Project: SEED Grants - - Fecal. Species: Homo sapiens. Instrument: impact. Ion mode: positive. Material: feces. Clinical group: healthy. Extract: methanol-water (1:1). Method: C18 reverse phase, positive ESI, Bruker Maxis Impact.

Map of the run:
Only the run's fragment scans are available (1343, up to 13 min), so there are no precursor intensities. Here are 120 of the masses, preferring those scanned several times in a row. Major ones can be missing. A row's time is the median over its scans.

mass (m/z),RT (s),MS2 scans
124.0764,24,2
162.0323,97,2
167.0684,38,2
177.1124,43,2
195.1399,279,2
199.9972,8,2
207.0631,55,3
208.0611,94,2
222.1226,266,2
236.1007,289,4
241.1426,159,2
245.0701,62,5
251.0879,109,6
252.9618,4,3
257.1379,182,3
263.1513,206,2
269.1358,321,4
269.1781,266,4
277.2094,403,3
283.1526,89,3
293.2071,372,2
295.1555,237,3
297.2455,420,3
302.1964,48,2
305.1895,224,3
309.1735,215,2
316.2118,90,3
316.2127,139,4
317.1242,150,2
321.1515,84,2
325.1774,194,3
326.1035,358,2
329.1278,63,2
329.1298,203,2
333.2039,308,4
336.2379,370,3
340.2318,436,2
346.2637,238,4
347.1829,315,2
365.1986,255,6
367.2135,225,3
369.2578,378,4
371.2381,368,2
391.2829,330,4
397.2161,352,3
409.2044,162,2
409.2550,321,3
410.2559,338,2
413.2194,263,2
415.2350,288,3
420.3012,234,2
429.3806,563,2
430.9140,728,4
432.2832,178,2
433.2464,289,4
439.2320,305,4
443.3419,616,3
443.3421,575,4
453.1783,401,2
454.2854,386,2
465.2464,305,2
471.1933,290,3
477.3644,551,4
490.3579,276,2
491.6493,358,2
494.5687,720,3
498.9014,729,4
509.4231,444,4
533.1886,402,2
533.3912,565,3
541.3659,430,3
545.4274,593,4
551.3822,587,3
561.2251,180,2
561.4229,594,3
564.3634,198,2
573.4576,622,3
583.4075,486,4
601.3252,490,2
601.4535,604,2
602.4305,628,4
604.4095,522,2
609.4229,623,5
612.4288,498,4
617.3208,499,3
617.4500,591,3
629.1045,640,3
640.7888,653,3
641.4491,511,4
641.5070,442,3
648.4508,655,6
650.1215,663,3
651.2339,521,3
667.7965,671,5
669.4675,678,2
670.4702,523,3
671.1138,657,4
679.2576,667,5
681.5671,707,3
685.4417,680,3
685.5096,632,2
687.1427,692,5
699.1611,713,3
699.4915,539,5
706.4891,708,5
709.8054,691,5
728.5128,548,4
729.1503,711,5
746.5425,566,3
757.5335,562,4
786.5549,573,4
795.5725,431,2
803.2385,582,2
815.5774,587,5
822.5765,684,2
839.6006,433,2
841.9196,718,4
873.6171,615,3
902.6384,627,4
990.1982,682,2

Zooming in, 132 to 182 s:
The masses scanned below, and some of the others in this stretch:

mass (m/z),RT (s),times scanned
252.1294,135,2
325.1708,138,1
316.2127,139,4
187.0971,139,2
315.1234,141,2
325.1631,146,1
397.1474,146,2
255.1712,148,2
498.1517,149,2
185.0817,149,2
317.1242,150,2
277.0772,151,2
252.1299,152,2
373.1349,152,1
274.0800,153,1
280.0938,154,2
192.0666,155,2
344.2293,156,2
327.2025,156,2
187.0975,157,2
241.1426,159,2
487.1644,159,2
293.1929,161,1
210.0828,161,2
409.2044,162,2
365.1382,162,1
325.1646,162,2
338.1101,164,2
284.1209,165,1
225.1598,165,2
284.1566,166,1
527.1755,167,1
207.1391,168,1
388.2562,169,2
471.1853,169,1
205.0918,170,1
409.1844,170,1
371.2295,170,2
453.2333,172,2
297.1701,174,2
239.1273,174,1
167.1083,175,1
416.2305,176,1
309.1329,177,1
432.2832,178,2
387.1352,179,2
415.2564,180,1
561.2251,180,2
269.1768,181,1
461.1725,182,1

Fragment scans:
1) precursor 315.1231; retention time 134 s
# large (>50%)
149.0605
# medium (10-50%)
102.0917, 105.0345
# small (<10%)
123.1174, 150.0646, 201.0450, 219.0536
Likely Diethylene glycol dibenzoate, O=C(OCCOCCOC(=O)c1ccccc1)c1ccccc1 (C18H18O5, [M+H]+). A better scan would help confirm this. (p = 0.80).
Candidates for C18H18O5 [M+H]+, with the chance of each: Diethylene glycol dibenzoate, O=C(OCCOCCOC(=O)c1ccccc1)c1ccccc1, p=80% | none of these, p=20%
Peak assignments: 105.0345 C7H5O+ benzoyl | 149.0605 C9H9O2+ loss of C9H10O3

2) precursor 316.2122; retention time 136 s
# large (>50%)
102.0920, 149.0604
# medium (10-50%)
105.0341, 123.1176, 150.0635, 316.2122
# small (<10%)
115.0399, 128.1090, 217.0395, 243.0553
Likely formula C16H29NO5 ([M+H]+, ion C16H30NO5+). A better scan would help confirm this. (p = 0.84).
Candidates for C16H29NO5 [M+H]+, with the chance of each: COC(=O)CCC(=O)OCCN1C(C)(C)CC(O)CC1(C)C, p=9% | CC1(C)CC(OC(=O)CCCC(=O)O)CC(C)(C)N1CCO (in silico), p=3% | none of these, p=88%
Peak assignments: 102.0920 C5H12NO+ | 105.0341 C7H5O+ | 115.0399 C5H7O3+ | 123.1176 C9H15+ loss of C7H15NO5 | 128.1090 C7H14NO+ loss of C9H16O4 | 149.0604 C9H9O2+ | 316.2122 C16H30NO5+ precursor

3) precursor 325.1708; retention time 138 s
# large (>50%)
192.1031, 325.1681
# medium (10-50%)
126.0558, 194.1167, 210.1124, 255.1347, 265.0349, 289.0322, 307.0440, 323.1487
Probably not a sample metabolite as such: calcium adduct ion, CaC16H31NOS+. (p = 0.55)

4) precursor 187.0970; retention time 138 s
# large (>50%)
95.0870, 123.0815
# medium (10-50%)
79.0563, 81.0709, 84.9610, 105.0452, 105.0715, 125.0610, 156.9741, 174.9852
Likely formula C9H14O4 ([M+H]+, ion C9H15O4+). (p = 0.78).
Peak assignments: 79.0563 C6H7+ loss of C3H8O4 | 81.0709 C6H9+ loss of C3H6O4 | 95.0870 C7H11+ loss of C2H4O4 | 105.0715 C8H9+ | 123.0815 C8H11O+ loss of CH2O2 + H2O | 125.0610 C7H9O2+ loss of C2H6O2

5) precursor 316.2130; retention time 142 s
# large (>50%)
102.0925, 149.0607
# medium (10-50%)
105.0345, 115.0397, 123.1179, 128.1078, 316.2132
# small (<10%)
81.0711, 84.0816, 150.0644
Likely formula C16H29NO5 ([M+H]+, ion C16H30NO5+). (p = 0.88). Class: Fatty Acyls.
Candidates for C16H29NO5 [M+H]+, with the chance of each: COC(=O)CCC(=O)OCCN1C(C)(C)CC(O)CC1(C)C, p=21% | COC(=O)CCC(=O)OC1CC(C)(C)N(CCO)C(C)(C)C1 (in silico), p=6% | none of these, p=73%
Peak assignments: 81.0711 C6H9+ | 84.0816 C5H10N+ | 102.0925 C5H12NO+ | 105.0345 C7H5O+ | 115.0397 C5H7O3+ | 123.1179 C9H15+ loss of C7H15NO5 | 128.1078 C7H14NO+ loss of C9H16O4 | 149.0607 C9H9O2+ | 316.2132 C16H30NO5+ precursor

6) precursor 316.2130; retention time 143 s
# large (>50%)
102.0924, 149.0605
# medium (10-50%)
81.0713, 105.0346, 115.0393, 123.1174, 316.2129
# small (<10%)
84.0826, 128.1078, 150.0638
Likely formula C16H29NO5 ([M+H]+, ion C16H30NO5+). (p = 0.88). Class: Fatty Acyls.
Candidates for C16H29NO5 [M+H]+, with the chance of each: COC(=O)CCC(=O)OCCN1C(C)(C)CC(O)CC1(C)C, p=21% | COC(=O)CCC(=O)OC1CC(C)(C)N(CCO)C(C)(C)C1 (in silico), p=6% | none of these, p=73%
Peak assignments: 81.0713 C6H9+ | 84.0826 C5H10N+ | 102.0924 C5H12NO+ | 105.0346 C7H5O+ | 115.0393 C5H7O3+ | 123.1174 C9H15+ loss of C7H15NO5 | 128.1078 C7H14NO+ loss of C9H16O4 | 149.0605 C9H9O2+ | 316.2129 C16H30NO5+ precursor

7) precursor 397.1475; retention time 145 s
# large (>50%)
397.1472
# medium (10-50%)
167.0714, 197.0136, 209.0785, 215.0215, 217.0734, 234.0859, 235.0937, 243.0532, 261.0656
Likely formula C17H26O9 ([M+Na]+, ion C17H26NaO9+). A better scan would help confirm this. (p = 0.92).
Candidates for C17H26O9 [M+Na]+, with the chance of each: Dihydrosyringin, COc1cc(CCCO)cc(OC)c1OC1OC(CO)C(O)C(O)C1O, p=17% | none of these, p=83%
Peak assignments: 167.0714 C9H11O3+ | 209.0785 C9H14NaO4+ loss of C8H12O5 | 215.0215 C8H7O7+ loss of C9H19NaO2 | 217.0734 C9H13O6+ loss of C8H13NaO3 | 235.0937 C11H16NaO4+ loss of C6H10O5 | 243.0532 C10H11O7+ loss of C7H15NaO2 | 397.1472 C17H26NaO9+ precursor

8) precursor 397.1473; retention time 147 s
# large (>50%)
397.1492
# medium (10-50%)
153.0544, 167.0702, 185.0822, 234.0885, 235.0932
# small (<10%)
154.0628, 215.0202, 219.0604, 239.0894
Precursor loses C6H10O5 to 235.0932. No confident formula. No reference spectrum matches.

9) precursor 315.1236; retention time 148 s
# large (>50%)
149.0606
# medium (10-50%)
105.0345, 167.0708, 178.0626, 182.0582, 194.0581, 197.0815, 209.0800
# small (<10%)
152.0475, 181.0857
Likely Diethylene glycol dibenzoate, O=C(OCCOCCOC(=O)c1ccccc1)c1ccccc1 (C18H18O5, [M+H]+). (p = 0.84). Class: Benzene and substituted derivatives.
Candidates for C18H18O5 [M+H]+, with the chance of each: Diethylene glycol dibenzoate, O=C(OCCOCCOC(=O)c1ccccc1)c1ccccc1, p=84% | none of these, p=16%
Peak assignments: 105.0345 C7H5O+ benzoyl | 149.0606 C9H9O2+ loss of C9H10O3 | 167.0708 C9H11O3+ loss of C9H8O2 | 181.0857 C10H13O3+ loss of C8H6O2 | 197.0815 C10H13O4+ loss of C8H6O | 209.0800 C11H13O4+ loss of C7H6O

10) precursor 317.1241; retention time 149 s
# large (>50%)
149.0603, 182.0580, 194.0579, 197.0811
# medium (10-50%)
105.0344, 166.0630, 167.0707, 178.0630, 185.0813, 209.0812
Likely formula C14H20O8 ([M+H]+, ion C14H21O8+). A better scan would help confirm this. (p = 0.86).
Peak assignments: 105.0344 C7H5O+ | 149.0603 C9H9O2+ loss of C5H12O6 | 167.0707 C9H11O3+ loss of C5H10O5 | 185.0813 C9H13O4+ loss of C5H8O4 | 197.0811 C10H13O4+ loss of C4H8O4 | 209.0812 C11H13O4+ loss of C3H8O4

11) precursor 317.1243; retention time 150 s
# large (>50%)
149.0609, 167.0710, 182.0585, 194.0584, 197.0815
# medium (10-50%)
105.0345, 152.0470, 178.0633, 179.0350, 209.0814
Likely formula C14H20O8 ([M+H]+, ion C14H21O8+). A better scan would help confirm this. (p = 0.81).
Peak assignments: 105.0345 C7H5O+ | 149.0609 C9H9O2+ loss of C5H12O6 | 167.0710 C9H11O3+ loss of C5H10O5 | 197.0815 C10H13O4+ loss of C4H8O4 | 209.0814 C11H13O4+ loss of C3H8O4

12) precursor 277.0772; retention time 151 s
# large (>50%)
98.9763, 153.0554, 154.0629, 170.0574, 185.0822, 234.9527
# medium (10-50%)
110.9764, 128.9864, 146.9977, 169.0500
Likely formula C12H12N4O2S ([M+H]+, ion C12H13N4O2S+). (p = 0.79). Class: Benzene and substituted derivatives. A better scan would help confirm this.
Peak assignments: 154.0629 C6H8N3O2+ loss of C6H5NS | 169.0500 C9H5N4+ loss of C3H8O2S | 185.0822 C10H9N4+ loss of C2H4O2S

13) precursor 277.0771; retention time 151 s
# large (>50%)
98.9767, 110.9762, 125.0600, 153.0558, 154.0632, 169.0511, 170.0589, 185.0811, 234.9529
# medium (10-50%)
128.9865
Likely formula C12H12N4O2S ([M+H]+, ion C12H13N4O2S+). (p = 0.78). Class: Benzene and substituted derivatives. A better scan would help confirm this.
Peak assignments: 125.0600 C7H9O2+ loss of C5H4N4S | 154.0632 C6H8N3O2+ loss of C6H5NS | 169.0511 C9H5N4+ loss of C3H8O2S | 185.0811 C10H9N4+ loss of C2H4O2S

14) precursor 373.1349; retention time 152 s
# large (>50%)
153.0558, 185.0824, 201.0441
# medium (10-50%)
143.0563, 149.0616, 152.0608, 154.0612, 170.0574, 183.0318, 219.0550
Precursor loses C8H13NO5 to 170.0574. Tentative formulas, best first: C18H21N4O3S+, score 0.16. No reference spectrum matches.

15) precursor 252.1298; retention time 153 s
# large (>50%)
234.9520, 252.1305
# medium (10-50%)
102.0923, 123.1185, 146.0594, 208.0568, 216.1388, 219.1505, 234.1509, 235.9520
Small ions: 123.1185 C9H15+. No confident formula. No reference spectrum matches.

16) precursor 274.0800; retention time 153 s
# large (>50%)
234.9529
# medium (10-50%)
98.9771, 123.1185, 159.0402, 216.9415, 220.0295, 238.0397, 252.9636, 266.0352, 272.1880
No confident formula. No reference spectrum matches.

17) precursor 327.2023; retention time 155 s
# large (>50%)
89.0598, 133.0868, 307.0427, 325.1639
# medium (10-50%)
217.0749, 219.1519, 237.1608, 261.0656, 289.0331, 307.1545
Likely heptaethylene glycol, OCCOCCOCCOCCOCCOCCOCCO (C14H30O8, [M+H]+). Much of the strong signal is not assigned to this ion.

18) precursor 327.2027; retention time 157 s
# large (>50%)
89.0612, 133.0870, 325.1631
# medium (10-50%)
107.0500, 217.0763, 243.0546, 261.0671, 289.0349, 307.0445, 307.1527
Likely heptaethylene glycol, OCCOCCOCCOCCOCCOCCOCCO (C14H30O8, [M+H]+). Much of the strong signal is not assigned to this ion.

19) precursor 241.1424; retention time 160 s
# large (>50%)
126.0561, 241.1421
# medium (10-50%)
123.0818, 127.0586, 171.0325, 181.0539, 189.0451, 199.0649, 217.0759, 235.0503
No confident formula. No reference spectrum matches.

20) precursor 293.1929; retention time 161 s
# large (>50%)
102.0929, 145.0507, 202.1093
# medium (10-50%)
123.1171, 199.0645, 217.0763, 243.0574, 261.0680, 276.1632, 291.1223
No confident formula. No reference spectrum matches.

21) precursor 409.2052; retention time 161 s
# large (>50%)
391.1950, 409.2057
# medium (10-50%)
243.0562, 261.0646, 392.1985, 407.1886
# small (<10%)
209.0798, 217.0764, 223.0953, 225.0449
Precursor loses H2O to 391.1950. No confident formula. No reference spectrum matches.

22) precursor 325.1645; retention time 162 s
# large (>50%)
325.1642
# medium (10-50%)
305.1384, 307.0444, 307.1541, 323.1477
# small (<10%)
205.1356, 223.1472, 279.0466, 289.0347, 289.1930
Ion formula probably C15H26NaO6+. This spectrum alone may not be enough to confirm it.

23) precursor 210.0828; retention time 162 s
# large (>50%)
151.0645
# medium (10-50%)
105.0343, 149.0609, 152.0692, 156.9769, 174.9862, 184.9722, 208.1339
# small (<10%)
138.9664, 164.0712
No confident formula. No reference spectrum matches.

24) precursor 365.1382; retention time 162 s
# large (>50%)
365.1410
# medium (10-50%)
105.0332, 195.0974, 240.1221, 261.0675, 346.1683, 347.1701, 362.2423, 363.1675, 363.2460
Ion formula probably C20H22NaO5+. Another ion of the same compound would help confirm this. Much of the strong signal is not assigned to this ion.

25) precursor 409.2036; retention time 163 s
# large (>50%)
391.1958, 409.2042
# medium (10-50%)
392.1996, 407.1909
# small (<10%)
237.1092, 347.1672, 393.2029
Precursor loses H2O to 391.1958. No confident formula. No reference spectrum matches.

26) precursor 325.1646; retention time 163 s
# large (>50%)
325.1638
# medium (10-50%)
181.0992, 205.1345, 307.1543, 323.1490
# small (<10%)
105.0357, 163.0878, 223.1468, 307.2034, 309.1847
Ion formula probably C15H26NaO6+. This spectrum alone may not be enough to confirm it.

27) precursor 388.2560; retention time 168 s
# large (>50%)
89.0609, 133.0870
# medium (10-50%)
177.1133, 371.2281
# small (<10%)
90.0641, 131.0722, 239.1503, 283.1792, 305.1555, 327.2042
Likely Octaethylene glycol, OCCOCCOCCOCCOCCOCCOCCOCCO (C16H34O9, [M+NH4]+). (p = 0.87). Class: Organooxygen compounds.
Candidates for C16H34O9 [M+NH4]+, with the chance of each: Octaethylene glycol, OCCOCCOCCOCCOCCOCCOCCOCCO, p=87% | none of these, p=13%
Peak assignments: 89.0609 C4H9O2+ | 131.0722 C6H11O3+ | 133.0870 C6H13O3+ | 177.1133 C8H17O4+ | 239.1503 C10H23O6+ loss of C6H15NO3 | 327.2042 C14H31O8+ loss of C2H7NO | 371.2281 C16H35O9+ loss of NH3

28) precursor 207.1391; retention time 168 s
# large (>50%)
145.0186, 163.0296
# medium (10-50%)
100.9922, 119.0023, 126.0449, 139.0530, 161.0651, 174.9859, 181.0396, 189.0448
Ion formula probably C13H19O2+. A better scan would help confirm this. Much of the strong signal is not assigned to this ion.

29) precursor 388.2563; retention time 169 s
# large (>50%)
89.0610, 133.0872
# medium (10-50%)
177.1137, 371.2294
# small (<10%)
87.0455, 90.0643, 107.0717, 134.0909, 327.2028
Likely Octaethylene glycol, OCCOCCOCCOCCOCCOCCOCCOCCO (C16H34O9, [M+NH4]+). (p = 0.89). Class: Organooxygen compounds.
Candidates for C16H34O9 [M+NH4]+, with the chance of each: Octaethylene glycol, OCCOCCOCCOCCOCCOCCOCCOCCO, p=89% | none of these, p=11%
Peak assignments: 89.0610 C4H9O2+ | 133.0872 C6H13O3+ | 177.1137 C8H17O4+ | 371.2294 C16H35O9+ loss of NH3

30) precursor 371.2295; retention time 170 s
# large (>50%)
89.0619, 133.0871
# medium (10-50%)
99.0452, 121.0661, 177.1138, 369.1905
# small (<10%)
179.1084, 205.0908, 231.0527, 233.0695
Elutes with scan 27, and the two masses fit one molecule, C16H34O9, as [M+NH4]+ there and [M+H]+ here. The ion is then C16H35O9+.

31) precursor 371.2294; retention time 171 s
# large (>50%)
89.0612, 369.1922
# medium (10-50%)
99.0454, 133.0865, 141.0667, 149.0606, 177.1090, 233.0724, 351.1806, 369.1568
Elutes with scan 27, and together they fit one molecule, C16H34O9, as [M+NH4]+ there and [M+H]+ here. So this ion is probably C16H35O9+.

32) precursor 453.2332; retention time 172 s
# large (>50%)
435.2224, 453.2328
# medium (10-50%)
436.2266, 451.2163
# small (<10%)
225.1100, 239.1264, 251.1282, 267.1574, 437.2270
Precursor loses H2O to 435.2224. Tentative formulas, best first: C25H30FN4O3+, score 0.12. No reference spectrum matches.

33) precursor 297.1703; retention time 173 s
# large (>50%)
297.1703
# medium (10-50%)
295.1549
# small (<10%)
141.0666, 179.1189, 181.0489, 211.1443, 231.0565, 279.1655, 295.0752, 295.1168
No confident formula. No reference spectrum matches.

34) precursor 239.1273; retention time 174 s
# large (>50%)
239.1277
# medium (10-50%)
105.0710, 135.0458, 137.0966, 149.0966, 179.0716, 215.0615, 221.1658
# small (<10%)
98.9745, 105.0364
Ion formula probably C13H19O4+. (p = 0.54).
Peak assignments: 105.0710 C8H9+ loss of C5H10O4 | 135.0458 C8H7O2+ loss of C5H12O2 | 137.0966 C9H13O+ loss of C4H6O3 | 149.0966 C10H13O+ loss of C3H6O3 | 179.0716 C10H11O3+ loss of C3H8O | 239.1277 C13H19O4+ precursor

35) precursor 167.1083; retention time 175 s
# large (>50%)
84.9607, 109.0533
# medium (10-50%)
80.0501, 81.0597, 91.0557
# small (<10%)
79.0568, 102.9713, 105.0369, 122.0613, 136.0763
Ion formula probably C10H15O2+. A better scan would help confirm this. Much of the strong signal is not assigned to this ion.

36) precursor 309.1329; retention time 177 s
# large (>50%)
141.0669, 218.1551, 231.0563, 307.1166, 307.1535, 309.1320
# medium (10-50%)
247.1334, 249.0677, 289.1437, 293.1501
No confident formula. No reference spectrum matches.

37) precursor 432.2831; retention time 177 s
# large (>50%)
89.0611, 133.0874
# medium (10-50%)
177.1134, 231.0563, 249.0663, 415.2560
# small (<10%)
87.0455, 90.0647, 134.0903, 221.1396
Likely Nonaethylene glycol, OCCOCCOCCOCCOCCOCCOCCOCCOCCO (C18H38O10, [M+NH4]+). (p = 0.85). Class: Organooxygen compounds.
Candidates for C18H38O10 [M+NH4]+, with the chance of each: Nonaethylene glycol, OCCOCCOCCOCCOCCOCCOCCOCCOCCO, p=85% | none of these, p=15%
Peak assignments: 87.0455 C4H7O2+ | 89.0611 C4H9O2+ | 133.0874 C6H13O3+ | 177.1134 C8H17O4+ | 221.1396 C10H21O5+ | 415.2560 C18H39O10+ loss of NH3

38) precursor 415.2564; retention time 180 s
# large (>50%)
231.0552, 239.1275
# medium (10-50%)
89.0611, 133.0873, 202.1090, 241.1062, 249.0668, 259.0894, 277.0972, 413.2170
Appears at about the same time as scan 37, and together they fit one molecule, C18H38O10, as [M+NH4]+ there and [M+H]+ here. The ion is then C18H39O10+.

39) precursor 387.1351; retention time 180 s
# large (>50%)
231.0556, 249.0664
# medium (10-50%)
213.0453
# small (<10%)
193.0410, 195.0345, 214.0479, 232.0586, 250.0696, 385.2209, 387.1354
Tentative formulas, best first: C20H20FN2O5+, score 0.09. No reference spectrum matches.

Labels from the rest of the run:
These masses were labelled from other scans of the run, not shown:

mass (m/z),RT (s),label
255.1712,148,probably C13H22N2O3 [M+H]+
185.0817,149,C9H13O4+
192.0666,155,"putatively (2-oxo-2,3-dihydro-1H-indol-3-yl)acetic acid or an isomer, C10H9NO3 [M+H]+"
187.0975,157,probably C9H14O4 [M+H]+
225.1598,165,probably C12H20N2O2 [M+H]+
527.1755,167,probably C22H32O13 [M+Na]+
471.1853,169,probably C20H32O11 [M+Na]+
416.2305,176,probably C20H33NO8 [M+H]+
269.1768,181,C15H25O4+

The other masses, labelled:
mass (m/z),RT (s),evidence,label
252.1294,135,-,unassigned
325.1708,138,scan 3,probably a calcium adduct ion
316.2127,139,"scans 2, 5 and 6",probably C16H29NO5 [M+H]+
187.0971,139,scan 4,probably C9H14O4 [M+H]+
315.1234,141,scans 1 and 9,"likely Diethylene glycol dibenzoate, C18H18O5 [M+H]+, usually a lab contaminant"
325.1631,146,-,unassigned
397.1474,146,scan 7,probably C17H26O9 [M+Na]+
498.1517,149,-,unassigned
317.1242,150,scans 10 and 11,probably C14H20O8 [M+H]+
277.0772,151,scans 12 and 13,probably C12H12N4O2S [M+H]+
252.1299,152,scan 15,unassigned
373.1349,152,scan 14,unassigned
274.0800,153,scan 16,unassigned
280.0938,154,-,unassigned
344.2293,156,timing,"probably [M+NH4]+ of the molecule that gives 327.2025 (likely heptaethylene glycol), usually a lab contaminant"
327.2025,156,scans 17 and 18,"likely heptaethylene glycol, C14H30O8 [M+H]+ (the spectrum may be mixed), usually a lab contaminant"
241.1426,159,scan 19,unassigned
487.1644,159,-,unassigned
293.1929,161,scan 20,unassigned
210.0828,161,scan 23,unassigned
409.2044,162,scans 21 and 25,unassigned
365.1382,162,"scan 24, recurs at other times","tentatively C20H22NaO5+ (the spectrum may be mixed) (perhaps background, or a peak's tail)"
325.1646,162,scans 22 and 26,tentatively C15H26NaO6+
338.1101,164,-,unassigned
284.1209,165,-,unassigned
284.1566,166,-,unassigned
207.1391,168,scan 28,tentatively C13H19O2+ (the spectrum may be mixed)
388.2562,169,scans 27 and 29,"likely Octaethylene glycol, C16H34O9 [M+NH4]+, usually a lab contaminant"
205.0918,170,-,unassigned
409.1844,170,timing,"probably [M+K]+ of the molecule that gives 388.2562 (likely Octaethylene glycol), usually a lab contaminant"
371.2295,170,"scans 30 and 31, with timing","probably [M+H]+ of the molecule that gives 388.2562 (likely Octaethylene glycol), usually a lab contaminant"
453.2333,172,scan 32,unassigned
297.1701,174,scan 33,unassigned
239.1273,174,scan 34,tentatively C13H19O4+
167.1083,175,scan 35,tentatively C10H15O2+ (the spectrum may be mixed)
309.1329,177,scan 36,unassigned
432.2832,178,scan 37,"likely Nonaethylene glycol, C18H38O10 [M+NH4]+, usually a lab contaminant"
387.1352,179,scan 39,unassigned
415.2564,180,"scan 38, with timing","probably [M+H]+ of the molecule that gives 432.2832 (likely Nonaethylene glycol), usually a lab contaminant"
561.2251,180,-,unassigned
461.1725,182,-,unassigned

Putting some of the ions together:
- At 156 s, 2 masses probably come from one molecule, likely heptaethylene glycol (C14H30O8), usually a lab contaminant: 327.2025 [M+H]+ and 344.2293 [M+NH4]+.
- At 169 s, 3 masses probably come from one molecule, likely Octaethylene glycol (C16H34O9), usually a lab contaminant: 388.2562 [M+NH4]+, 371.2295 [M+H]+ and 409.1844 [M+K]+.
- At 178 s, 2 masses probably come from one molecule, likely Nonaethylene glycol (C18H38O10), usually a lab contaminant: 432.2832 [M+NH4]+ and 415.2564 [M+H]+.